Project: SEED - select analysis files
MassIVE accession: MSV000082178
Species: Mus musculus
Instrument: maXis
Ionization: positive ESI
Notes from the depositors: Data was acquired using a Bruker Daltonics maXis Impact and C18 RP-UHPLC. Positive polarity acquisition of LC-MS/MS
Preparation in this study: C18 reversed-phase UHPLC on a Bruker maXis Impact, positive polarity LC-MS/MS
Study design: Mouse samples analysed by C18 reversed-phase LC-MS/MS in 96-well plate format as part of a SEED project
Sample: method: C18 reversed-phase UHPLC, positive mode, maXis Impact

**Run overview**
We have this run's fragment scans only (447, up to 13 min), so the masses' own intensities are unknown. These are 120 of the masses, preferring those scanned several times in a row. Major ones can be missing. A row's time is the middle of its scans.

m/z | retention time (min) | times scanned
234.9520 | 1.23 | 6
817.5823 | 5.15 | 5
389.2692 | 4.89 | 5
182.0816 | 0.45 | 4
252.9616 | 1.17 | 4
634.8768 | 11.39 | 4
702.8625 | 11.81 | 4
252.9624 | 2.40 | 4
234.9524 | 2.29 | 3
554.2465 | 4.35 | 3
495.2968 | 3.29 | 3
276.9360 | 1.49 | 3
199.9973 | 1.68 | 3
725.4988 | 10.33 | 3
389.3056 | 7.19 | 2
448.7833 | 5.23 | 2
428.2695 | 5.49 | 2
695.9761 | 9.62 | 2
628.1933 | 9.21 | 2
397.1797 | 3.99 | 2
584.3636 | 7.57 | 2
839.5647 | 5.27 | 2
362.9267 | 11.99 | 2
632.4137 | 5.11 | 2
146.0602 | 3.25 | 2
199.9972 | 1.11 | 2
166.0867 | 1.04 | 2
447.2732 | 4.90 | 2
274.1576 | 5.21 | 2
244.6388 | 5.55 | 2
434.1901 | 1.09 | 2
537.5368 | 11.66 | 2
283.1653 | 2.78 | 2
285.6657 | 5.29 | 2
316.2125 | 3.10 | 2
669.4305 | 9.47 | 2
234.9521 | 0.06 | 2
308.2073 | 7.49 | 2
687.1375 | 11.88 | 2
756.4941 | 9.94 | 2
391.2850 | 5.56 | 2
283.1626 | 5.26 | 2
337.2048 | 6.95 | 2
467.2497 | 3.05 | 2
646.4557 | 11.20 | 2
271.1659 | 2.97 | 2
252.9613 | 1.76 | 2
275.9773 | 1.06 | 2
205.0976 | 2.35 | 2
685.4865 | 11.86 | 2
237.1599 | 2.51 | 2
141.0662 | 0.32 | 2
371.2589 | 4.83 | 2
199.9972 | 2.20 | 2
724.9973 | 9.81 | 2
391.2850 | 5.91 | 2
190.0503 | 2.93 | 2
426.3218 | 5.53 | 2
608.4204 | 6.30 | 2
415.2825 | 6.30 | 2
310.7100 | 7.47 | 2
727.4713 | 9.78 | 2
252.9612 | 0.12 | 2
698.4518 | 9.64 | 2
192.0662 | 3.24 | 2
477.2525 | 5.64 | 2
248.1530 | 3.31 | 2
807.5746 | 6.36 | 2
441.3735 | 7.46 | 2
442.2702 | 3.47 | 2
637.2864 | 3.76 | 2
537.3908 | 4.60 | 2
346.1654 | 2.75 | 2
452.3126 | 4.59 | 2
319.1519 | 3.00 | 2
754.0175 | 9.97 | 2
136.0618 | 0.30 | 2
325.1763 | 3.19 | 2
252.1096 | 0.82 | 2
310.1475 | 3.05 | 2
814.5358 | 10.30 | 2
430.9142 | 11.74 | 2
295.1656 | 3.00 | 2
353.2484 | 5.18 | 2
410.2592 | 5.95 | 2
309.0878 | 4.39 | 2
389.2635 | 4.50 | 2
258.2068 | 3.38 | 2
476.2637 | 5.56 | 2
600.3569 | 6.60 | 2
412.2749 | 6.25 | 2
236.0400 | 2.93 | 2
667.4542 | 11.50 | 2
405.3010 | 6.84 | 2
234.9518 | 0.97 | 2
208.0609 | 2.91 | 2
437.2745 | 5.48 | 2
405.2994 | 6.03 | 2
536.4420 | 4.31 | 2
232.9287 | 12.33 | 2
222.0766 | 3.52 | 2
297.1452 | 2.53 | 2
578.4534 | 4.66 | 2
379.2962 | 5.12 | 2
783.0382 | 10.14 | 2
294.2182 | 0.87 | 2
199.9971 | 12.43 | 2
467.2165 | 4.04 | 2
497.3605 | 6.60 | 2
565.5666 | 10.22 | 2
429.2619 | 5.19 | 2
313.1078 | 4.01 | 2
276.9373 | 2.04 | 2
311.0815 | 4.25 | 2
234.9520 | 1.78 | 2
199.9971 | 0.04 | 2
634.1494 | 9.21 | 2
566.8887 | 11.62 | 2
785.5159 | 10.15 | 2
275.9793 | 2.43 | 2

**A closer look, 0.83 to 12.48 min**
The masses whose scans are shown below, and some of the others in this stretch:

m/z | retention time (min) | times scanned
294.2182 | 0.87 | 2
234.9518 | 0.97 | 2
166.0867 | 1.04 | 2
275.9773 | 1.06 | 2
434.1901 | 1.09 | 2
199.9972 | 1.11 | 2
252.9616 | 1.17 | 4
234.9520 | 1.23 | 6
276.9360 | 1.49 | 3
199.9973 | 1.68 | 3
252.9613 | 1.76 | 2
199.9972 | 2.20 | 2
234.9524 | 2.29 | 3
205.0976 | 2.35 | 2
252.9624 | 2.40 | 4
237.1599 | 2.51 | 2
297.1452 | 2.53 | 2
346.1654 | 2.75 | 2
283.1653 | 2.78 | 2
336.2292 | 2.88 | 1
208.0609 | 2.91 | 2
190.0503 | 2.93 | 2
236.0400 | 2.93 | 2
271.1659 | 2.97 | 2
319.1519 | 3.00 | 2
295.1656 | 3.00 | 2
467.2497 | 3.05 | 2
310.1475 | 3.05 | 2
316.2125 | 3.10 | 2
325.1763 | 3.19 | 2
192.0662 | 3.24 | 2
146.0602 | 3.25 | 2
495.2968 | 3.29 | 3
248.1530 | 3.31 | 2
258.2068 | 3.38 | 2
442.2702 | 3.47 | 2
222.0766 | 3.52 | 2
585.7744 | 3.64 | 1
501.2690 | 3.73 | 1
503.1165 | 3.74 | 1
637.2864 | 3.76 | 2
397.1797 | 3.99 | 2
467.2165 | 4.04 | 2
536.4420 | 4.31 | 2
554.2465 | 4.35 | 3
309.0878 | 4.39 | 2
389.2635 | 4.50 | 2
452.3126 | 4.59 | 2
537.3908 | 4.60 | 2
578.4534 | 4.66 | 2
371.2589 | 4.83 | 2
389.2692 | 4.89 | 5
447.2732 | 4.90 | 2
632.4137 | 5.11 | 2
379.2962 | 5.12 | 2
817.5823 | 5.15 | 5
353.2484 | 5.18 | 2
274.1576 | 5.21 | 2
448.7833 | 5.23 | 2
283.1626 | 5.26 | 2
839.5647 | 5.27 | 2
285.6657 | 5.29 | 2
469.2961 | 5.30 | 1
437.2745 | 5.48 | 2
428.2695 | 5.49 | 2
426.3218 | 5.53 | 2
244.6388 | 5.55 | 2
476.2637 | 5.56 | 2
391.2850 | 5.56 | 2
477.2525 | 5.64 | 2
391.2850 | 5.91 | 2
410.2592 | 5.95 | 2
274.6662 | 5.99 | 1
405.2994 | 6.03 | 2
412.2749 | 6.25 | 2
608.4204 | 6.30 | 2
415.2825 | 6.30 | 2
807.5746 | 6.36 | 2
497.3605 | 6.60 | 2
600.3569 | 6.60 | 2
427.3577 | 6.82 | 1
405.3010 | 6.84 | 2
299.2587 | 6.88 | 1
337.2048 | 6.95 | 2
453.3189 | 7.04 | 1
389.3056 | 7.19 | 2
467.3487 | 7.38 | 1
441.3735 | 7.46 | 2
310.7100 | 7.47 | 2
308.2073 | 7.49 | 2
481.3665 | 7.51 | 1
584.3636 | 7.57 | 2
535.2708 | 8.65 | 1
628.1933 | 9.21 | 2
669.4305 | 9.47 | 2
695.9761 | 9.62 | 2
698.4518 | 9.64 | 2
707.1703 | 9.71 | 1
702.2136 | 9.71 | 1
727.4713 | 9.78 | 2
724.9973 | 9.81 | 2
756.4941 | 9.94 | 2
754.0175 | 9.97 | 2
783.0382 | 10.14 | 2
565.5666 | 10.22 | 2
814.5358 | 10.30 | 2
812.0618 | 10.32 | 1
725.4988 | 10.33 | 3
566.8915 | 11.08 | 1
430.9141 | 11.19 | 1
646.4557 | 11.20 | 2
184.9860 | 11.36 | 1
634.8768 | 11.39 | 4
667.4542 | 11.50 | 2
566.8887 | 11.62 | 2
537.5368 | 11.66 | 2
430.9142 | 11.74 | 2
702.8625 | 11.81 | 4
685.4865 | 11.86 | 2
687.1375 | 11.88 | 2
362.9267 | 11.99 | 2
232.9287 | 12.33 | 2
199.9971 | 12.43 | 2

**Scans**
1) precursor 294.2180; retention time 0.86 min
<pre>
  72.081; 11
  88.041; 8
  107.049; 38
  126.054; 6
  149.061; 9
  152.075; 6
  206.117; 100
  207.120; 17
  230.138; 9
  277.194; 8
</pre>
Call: Best ion formula, uncertain: C16H28N3O2+. The call may need more than this one scan.
Peak formulas, by exact mass:
  206.117: C12H16NO2+ loss of C4H12N2
  149.061: C9H9O2+
  107.049: C7H7O+
  72.081: C4H10N+

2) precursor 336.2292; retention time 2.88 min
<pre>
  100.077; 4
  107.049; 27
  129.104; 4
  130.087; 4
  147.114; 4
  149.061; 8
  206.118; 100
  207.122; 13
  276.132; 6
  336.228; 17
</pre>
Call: Likely formula C18H29N3O3 ([M+H]+, ion C18H30N3O3+).
Chance of each structure for C18H29N3O3 [M+H]+:
  0.20 CC(=O)NCCCCNCCCNC(=O)CCc1ccc(O)cc1 (in silico)
  0.80 something else
Peak formulas, by exact mass:
  336.228: C18H30N3O3+ precursor
  206.118: C12H16NO2+
  149.061: C9H9O2+
  130.087: C6H12NO2+
  107.049: C7H7O+

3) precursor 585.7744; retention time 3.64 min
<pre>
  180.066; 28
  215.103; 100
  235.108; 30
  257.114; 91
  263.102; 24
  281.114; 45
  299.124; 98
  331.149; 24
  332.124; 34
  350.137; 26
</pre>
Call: Formula: undetermined. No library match.

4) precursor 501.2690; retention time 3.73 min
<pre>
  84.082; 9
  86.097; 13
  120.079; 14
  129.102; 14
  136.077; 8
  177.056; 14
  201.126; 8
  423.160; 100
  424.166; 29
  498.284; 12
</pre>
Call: Best ion formula, uncertain: C24H38N4NaO6+. This ion alone may not settle the call. Much of the strong signal is not assigned to this ion.

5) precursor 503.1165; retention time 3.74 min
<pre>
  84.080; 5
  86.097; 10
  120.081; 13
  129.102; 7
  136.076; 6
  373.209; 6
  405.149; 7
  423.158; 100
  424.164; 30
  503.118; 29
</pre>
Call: Fragments with one fitting formula: 136.076 C8H10NO+, 120.081 C8H10N+, 86.097 C5H12N+, 84.080 C5H10N+. Formula: undetermined. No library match.

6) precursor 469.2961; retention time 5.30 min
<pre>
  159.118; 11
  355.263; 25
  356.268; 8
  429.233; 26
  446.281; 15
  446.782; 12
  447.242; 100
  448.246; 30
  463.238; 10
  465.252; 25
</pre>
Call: Fragments with one fitting formula: 159.118 C12H15+. Formula: undetermined. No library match.

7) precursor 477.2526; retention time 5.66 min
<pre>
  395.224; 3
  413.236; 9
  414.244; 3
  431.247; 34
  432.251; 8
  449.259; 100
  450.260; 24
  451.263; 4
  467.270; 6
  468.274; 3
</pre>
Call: Mass differences fit CO to 449.259, CH2O2 to 431.247. Tentative formulas, best first: C25H38N2O5P+ 0.12. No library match.

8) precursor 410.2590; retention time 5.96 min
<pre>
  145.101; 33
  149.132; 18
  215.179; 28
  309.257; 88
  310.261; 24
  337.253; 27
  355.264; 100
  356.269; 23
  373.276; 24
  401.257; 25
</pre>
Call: Fragments with one fitting formula: 149.132 C11H17+, 145.101 C11H13+. Formula: undetermined. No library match.

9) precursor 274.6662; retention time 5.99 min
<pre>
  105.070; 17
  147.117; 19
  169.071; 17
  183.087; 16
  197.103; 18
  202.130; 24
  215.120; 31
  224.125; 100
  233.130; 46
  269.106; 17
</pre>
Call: Formula: undetermined. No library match.

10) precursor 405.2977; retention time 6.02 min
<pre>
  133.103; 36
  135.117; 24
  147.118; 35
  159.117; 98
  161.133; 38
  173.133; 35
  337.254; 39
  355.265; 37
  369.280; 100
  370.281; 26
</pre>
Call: Fragments with one fitting formula: 173.133 C13H17+, 161.133 C12H17+, 159.117 C12H15+, 135.117 C10H15+. Formula: undetermined. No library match.

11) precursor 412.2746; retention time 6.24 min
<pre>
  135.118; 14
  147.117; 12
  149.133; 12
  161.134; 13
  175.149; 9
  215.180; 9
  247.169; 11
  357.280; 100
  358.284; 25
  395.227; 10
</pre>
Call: Fragments with one fitting formula: 149.133 C11H17+, 147.117 C11H15+, 135.118 C10H15+. Formula: undetermined. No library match.

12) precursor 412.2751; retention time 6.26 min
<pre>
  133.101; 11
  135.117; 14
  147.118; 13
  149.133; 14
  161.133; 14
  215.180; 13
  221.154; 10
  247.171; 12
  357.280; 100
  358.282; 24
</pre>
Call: Fragments with one fitting formula: 161.133 C12H17+, 149.133 C11H17+, 135.117 C10H15+, 133.101 C10H13+. Formula: undetermined. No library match.

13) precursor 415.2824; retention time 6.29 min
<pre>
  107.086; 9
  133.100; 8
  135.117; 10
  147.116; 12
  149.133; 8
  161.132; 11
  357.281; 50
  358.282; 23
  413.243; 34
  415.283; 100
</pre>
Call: [M+Na]+ of C24H40O4; probably Deoxycholic acid, CC(CCC(=O)O)C1CCC2C3CCC4CC(O)CCC4(C)C3CC(O)C12C or a near isomer. Likely class: Steroids and steroid derivatives. This scan alone may not settle the call.
Chance of each structure for C24H40O4 [M+Na]+:
  0.41 Deoxycholic acid, CC(CCC(=O)O)C1CCC2C3CCC4CC(O)CCC4(C)C3CC(O)C12C
  0.05 CC(CCC(=O)O)C1CCC2C3CCC4CC(O)CCC4(C)C3C(O)CC12C
  0.05 ChenoDeoxyCholic acid, CC(CCC(=O)O)C1CCC2C3C(O)CC4CC(O)CCC4(C)C3CCC12C
  0.03 CC(CCC(=O)O)C1CC(O)C2C3CCC4CC(O)CCC4(C)C3CCC12C
  0.03 Avideoxycholic acid, CC(CCC(=O)O)C1C(O)CC2C3CCC4CC(O)CCC4(C)C3CCC21C
  0.43 something else
Peak formulas, by exact mass:
  415.283: C24H40NaO4+ precursor
  357.281: C24H37O2+
  149.133: C11H17+
  147.116: C11H15+
  135.117: C10H15+
  133.100: C10H13+
  107.086: C8H11+

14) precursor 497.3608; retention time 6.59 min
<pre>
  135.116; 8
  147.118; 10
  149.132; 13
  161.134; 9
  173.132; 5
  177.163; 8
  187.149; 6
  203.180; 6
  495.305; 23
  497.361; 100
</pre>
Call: Fragments with one fitting formula: 173.132 C13H17+, 149.132 C11H17+, 147.118 C11H15+. Formula: undetermined. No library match.

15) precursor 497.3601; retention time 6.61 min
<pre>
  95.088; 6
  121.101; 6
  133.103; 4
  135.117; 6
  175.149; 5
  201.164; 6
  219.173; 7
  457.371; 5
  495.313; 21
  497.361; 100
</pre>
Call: Fragments with one fitting formula: 135.117 C10H15+, 121.101 C9H13+. Formula: undetermined. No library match.

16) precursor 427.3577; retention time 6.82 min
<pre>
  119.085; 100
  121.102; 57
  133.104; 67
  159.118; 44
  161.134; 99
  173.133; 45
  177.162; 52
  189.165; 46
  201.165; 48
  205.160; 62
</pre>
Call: The ion is C29H47O2+. This scan alone may not settle the call.

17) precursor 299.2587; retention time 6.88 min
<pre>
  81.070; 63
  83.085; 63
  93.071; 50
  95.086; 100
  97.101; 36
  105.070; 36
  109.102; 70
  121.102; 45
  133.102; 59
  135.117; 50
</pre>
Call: Likely formula C18H34O3 ([M+H]+, ion C18H35O3+).
Chance of each structure for C18H34O3 [M+H]+:
  0.30 FA 18:1+1O, CCCCCCCCC1OC1CCCCCCCC(=O)O
  0.05 10-Oxooctadecanoic acid, CCCCCCCCC(=O)CCCCCCCCC(=O)O
  0.04 12-Oxooctadecanoic acid, CCCCCCC(=O)CCCCCCCCCCC(=O)O
  0.61 something else
Peak formulas, by exact mass:
  135.117: C10H15+
  133.102: C10H13+
  121.102: C9H13+
  109.102: C8H13+
  105.070: C8H9+
  97.101: C7H13+
  95.086: C7H11+
  93.071: C7H9+
  83.085: C6H11+
  81.070: C6H9+

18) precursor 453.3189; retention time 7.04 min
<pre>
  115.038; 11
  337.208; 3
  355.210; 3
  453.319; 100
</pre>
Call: The ion is C24H46NaO6+. This scan alone may not settle the call.

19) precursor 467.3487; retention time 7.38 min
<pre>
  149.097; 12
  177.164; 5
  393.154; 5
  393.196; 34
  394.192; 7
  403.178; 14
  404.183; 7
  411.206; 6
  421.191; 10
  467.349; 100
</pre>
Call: Best ion formula, uncertain: C29H48NaO3+. This scan alone may not settle the call.

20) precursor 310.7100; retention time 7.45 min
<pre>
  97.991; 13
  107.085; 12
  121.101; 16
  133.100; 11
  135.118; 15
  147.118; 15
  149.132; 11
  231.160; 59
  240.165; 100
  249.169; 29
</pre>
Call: Fragments with one fitting formula: 107.085 C8H11+. Formula: undetermined. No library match.

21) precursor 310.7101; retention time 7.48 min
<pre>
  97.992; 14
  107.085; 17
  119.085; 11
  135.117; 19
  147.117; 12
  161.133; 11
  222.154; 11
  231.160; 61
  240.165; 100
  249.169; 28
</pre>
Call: Fragments with one fitting formula: 107.085 C8H11+. Formula: undetermined. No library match.

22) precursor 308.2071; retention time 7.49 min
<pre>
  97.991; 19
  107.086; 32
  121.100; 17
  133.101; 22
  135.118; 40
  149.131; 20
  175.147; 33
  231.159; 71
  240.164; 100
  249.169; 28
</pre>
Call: Fragments with one fitting formula: 107.086 C8H11+. Formula: undetermined. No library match.

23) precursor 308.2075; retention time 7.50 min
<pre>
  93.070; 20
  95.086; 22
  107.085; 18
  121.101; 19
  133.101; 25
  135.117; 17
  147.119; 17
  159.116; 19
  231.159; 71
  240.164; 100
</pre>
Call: Fragments with one fitting formula: 133.101 C10H13+, 107.085 C8H11+, 95.086 C7H11+, 93.070 C7H9+. Formula: undetermined. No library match.

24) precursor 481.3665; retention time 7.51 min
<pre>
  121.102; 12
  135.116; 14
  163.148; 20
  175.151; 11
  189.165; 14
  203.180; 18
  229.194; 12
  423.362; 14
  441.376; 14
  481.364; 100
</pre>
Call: Likely formula C30H50O3 ([M+Na]+, ion C30H50NaO3+).
Peak formulas, by exact mass:
  481.364: C30H50NaO3+ precursor
  203.180: C15H23+
  163.148: C12H19+
  121.102: C9H13+

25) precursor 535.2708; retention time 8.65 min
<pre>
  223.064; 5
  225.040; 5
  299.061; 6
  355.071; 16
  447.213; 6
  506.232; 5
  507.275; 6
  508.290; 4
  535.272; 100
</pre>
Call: Likely siloxane background ion. This scan alone may not settle the call.

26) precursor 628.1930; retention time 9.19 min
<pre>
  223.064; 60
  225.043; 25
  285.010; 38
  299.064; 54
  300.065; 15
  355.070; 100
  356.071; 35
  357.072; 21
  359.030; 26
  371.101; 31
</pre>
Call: Likely siloxane background ion.

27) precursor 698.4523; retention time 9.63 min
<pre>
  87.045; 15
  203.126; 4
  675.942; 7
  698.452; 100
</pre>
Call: Likely siloxane background ion. This scan alone may not settle the call.

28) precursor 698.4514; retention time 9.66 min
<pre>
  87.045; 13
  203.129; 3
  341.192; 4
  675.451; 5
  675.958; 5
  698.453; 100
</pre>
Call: Likely siloxane background ion. This scan alone may not settle the call.

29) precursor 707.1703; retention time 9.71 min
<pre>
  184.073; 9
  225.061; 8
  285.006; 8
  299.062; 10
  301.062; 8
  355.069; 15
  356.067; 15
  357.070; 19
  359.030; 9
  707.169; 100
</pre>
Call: Likely siloxane background ion.

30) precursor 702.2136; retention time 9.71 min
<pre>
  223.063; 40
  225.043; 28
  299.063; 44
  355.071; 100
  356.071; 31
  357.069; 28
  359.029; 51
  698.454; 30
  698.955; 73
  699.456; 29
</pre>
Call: Likely siloxane background ion.

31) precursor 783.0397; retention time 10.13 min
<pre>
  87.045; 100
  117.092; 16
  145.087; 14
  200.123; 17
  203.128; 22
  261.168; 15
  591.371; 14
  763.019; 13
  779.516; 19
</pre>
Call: Fragments with one fitting formula: 117.092 C6H13O2+, 87.045 C4H7O2+. Formula: undetermined. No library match.

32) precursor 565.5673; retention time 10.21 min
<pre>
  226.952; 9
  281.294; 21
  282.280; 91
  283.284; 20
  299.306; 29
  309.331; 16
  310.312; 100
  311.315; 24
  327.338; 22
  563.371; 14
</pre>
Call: [M+H]+ of C36H72N2O2; probably N-[2-(hexadecanoylamino)ethyl]octadecanamide, CCCCCCCCCCCCCCCCCC(=O)NCCNC(=O)CCCCCCCCCCCCCCC or a near isomer. This scan alone may not settle the call.
Peak formulas, by exact mass:
  327.338: C20H43N2O+
  310.312: C20H40NO+
  299.306: C18H39N2O+
  282.280: C18H36NO+

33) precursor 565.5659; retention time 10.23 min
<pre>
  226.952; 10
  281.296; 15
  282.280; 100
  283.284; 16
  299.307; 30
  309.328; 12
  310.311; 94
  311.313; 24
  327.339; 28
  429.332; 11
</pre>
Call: [M+H]+ of C36H72N2O2; probably N-[2-(hexadecanoylamino)ethyl]octadecanamide, CCCCCCCCCCCCCCCCCC(=O)NCCNC(=O)CCCCCCCCCCCCCCC or a near isomer.
Peak formulas, by exact mass:
  327.339: C20H43N2O+
  310.311: C20H40NO+
  309.328: C20H41N2+
  299.307: C18H39N2O+
  282.280: C18H36NO+
  281.296: C18H37N2+

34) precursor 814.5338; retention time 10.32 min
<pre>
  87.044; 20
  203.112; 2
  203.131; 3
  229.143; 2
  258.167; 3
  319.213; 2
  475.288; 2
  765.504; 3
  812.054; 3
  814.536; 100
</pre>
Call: Fragments with one fitting formula: 87.044 C4H7O2+. Formula: undetermined. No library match.

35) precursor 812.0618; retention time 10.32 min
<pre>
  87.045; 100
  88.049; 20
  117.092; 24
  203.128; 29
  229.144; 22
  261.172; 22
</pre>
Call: Fragments with one fitting formula: 117.092 C6H13O2+, 87.045 C4H7O2+. Formula: undetermined. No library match.

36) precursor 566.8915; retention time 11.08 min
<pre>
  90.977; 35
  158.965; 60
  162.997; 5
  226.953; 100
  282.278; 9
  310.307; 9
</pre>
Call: Likely salt cluster ion.

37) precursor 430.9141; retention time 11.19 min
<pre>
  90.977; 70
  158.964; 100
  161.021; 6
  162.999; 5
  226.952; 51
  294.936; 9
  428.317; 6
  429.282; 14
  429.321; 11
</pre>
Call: Likely salt cluster ion.

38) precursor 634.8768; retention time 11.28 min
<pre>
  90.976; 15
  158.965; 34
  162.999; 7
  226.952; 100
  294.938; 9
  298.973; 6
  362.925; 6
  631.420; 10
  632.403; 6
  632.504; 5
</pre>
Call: Likely salt cluster ion.

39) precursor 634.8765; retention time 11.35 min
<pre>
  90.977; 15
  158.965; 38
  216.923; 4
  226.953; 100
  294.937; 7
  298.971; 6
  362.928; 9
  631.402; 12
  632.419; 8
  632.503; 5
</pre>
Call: Likely salt cluster ion.

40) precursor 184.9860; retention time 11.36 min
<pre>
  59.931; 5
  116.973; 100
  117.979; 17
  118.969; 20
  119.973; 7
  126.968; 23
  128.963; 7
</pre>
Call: Likely inorganic or metal-containing ion.

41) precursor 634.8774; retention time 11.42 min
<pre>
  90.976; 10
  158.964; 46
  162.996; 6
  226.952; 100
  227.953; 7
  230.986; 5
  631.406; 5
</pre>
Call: Likely salt cluster ion.

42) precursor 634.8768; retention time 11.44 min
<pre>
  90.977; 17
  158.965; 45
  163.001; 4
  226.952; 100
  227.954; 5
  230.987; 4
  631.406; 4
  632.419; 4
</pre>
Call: Likely salt cluster ion.

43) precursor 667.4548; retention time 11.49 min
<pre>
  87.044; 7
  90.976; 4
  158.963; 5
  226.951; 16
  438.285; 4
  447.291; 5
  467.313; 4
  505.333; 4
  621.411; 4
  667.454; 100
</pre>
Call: Mass differences fit C2H6O to 621.411. Fragments with one fitting formula: 87.044 C4H7O2+. Formula: undetermined. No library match.

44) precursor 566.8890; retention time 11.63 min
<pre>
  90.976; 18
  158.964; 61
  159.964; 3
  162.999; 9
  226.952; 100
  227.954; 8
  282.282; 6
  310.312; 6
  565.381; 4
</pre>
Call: Likely salt cluster ion.

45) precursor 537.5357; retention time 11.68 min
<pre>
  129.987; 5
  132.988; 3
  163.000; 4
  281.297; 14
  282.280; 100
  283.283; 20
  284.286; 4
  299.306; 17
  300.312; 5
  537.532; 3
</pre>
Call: [M+H]+ of C34H68N2O2; a weak lead is N-[2-(hexadecanoylamino)ethyl]hexadecanamide, CCCCCCCCCCCCCCCC(=O)NCCNC(=O)CCCCCCCCCCCCCCC or something close to it. Likely class: Fatty Acyls.
Peak formulas, by exact mass:
  537.532: C34H69N2O2+ precursor
  299.306: C18H39N2O+
  282.280: C18H36NO+

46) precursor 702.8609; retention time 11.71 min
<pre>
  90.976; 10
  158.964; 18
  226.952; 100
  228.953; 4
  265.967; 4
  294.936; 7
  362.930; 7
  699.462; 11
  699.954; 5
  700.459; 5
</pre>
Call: Likely salt cluster ion.

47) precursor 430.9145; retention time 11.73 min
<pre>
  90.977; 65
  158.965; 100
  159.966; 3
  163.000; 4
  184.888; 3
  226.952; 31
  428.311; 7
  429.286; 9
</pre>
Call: Likely salt cluster ion.

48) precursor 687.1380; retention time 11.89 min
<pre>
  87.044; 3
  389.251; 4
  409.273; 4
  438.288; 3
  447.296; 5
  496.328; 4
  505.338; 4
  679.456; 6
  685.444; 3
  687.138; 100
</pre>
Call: Fragments with one fitting formula: 87.044 C4H7O2+. Formula: undetermined. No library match.

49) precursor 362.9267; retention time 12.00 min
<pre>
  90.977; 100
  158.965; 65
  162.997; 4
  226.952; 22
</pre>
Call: Likely salt cluster ion.

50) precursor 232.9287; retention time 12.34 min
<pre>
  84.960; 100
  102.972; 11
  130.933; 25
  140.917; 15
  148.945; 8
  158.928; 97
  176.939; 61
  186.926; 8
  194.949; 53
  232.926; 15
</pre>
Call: Likely inorganic or metal-containing ion.

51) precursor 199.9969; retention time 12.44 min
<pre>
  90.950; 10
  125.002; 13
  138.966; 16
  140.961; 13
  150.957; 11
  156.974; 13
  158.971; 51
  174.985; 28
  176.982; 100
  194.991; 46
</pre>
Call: Likely inorganic or metal-containing ion.

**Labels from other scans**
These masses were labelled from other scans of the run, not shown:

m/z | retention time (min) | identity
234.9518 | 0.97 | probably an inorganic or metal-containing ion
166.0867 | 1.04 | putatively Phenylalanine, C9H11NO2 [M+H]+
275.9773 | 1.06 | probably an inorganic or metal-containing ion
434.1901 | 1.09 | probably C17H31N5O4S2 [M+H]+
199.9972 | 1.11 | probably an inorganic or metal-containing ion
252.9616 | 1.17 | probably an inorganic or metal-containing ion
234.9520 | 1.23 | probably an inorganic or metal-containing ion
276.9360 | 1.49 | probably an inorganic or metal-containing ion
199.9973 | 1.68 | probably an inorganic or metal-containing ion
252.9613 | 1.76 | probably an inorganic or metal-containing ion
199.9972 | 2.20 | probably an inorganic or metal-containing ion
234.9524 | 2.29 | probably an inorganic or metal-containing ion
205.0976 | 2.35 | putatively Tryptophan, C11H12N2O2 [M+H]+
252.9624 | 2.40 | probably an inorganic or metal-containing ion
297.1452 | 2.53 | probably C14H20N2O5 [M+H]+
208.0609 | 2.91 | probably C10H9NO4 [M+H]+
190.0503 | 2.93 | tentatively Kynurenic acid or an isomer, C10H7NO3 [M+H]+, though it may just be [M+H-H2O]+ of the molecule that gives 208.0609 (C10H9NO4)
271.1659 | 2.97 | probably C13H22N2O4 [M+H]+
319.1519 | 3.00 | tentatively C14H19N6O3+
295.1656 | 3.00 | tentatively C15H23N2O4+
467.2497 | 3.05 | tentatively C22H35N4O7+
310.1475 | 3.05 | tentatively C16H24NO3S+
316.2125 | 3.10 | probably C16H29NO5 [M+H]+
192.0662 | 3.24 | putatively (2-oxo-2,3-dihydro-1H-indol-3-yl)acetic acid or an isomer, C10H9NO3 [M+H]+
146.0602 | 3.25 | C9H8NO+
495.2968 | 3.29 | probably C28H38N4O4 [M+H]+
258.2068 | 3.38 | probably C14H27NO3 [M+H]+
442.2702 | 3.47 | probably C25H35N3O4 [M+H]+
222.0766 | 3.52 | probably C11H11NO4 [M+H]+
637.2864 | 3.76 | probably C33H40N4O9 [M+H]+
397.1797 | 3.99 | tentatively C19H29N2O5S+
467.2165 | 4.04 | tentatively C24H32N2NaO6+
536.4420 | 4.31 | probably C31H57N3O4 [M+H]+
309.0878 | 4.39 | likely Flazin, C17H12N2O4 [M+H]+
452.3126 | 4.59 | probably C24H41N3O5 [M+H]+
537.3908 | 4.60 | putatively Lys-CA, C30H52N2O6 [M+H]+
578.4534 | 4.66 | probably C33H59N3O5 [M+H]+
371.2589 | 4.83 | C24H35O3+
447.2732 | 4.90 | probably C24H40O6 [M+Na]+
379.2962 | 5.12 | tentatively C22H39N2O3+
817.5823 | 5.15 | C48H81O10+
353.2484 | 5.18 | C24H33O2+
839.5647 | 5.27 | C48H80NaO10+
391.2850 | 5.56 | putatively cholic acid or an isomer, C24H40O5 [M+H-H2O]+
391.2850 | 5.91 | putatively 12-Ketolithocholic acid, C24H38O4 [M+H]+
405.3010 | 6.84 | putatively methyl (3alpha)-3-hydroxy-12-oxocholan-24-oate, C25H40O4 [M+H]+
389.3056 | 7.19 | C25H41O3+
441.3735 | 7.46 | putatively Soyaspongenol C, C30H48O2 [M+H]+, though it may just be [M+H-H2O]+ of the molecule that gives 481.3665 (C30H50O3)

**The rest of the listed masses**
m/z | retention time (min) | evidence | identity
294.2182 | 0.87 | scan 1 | tentatively C16H28N3O2+
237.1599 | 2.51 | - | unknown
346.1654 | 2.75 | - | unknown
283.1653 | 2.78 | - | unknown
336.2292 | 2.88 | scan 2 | probably C18H29N3O3 [M+H]+
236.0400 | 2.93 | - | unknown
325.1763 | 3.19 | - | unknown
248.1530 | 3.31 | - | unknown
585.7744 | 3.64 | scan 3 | unknown
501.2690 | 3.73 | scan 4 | tentatively C24H38N4NaO6+ (the spectrum may be mixed)
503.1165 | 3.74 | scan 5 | unknown
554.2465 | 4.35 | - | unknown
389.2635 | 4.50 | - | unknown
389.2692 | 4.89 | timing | probably [M+H-2H2O]+ of the molecule that gives 447.2732 (C24H40O6)
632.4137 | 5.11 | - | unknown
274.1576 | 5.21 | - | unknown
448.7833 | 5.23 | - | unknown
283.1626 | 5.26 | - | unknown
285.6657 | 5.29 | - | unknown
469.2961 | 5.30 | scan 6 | unknown
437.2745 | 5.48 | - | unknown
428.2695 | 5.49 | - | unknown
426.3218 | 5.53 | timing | probably [M+NH4]+ of the molecule that gives 391.2850 (putatively cholic acid or an isomer)
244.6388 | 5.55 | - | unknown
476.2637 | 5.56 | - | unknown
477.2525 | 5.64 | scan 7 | unknown
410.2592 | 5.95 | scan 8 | unknown
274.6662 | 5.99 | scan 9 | unknown
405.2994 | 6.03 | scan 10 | unknown
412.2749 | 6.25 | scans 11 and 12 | unknown
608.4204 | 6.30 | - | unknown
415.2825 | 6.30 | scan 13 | likely Deoxycholic acid or an isomer, C24H40O4 [M+Na]+
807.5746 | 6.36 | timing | probably [2M+Na]+ of the molecule that gives 415.2825 (likely Deoxycholic acid or an isomer)
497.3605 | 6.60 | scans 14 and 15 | unknown
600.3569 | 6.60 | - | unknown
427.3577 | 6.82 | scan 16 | probably C29H47O2+
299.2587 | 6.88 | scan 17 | probably C18H34O3 [M+H]+
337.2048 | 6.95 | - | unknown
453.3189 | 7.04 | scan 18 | probably C24H46NaO6+
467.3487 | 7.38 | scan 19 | tentatively C29H48NaO3+
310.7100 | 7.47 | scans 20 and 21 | unknown
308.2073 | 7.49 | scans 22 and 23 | unknown
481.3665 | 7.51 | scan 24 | probably C30H50O3 [M+Na]+
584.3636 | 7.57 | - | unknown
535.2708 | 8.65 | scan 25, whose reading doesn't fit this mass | unknown
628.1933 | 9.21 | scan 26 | probably a siloxane background ion
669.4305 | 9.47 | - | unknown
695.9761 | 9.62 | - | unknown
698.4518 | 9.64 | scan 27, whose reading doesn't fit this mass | unknown
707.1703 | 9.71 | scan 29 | probably a siloxane background ion
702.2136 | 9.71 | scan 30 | probably a siloxane background ion
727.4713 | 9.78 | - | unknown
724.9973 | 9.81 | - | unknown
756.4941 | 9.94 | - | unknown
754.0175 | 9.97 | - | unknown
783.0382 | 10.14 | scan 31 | unknown
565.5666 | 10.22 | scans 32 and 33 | likely N-[2-(hexadecanoylamino)ethyl]octadecanamide or an isomer, C36H72N2O2 [M+H]+, usually a lab contaminant
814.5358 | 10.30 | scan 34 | unknown
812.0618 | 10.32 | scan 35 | unknown
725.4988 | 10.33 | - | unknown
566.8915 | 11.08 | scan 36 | probably a salt cluster ion
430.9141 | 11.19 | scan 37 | probably a salt cluster ion
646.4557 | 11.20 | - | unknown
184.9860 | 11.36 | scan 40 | probably an inorganic or metal-containing ion
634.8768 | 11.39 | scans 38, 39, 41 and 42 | probably a salt cluster ion
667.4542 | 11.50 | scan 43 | unknown
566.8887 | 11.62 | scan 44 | probably a salt cluster ion
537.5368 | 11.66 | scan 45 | tentatively N-[2-(hexadecanoylamino)ethyl]hexadecanamide or an isomer, C34H68N2O2 [M+H]+, usually a lab contaminant
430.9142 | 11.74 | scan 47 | probably a salt cluster ion
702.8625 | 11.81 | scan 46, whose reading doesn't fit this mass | unknown
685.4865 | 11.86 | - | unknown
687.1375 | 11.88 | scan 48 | unknown
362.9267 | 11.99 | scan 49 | probably a salt cluster ion
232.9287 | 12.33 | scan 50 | probably an inorganic or metal-containing ion
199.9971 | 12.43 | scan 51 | probably an inorganic or metal-containing ion

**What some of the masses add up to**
- At 4.90 min, 2 masses probably come from one molecule, C24H40O6: 447.2732 [M+Na]+ and 389.2692 [M+H-2H2O]+.
- At 5.56 min, 2 masses probably come from one molecule, putatively cholic acid or an isomer (C24H40O5): 391.2850 [M+H-H2O]+ and 426.3218 [M+NH4]+.
- At 6.30 min, 2 masses probably come from one molecule, likely Deoxycholic acid or an isomer (C24H40O4): 415.2825 [M+Na]+ and 807.5746 [2M+Na]+.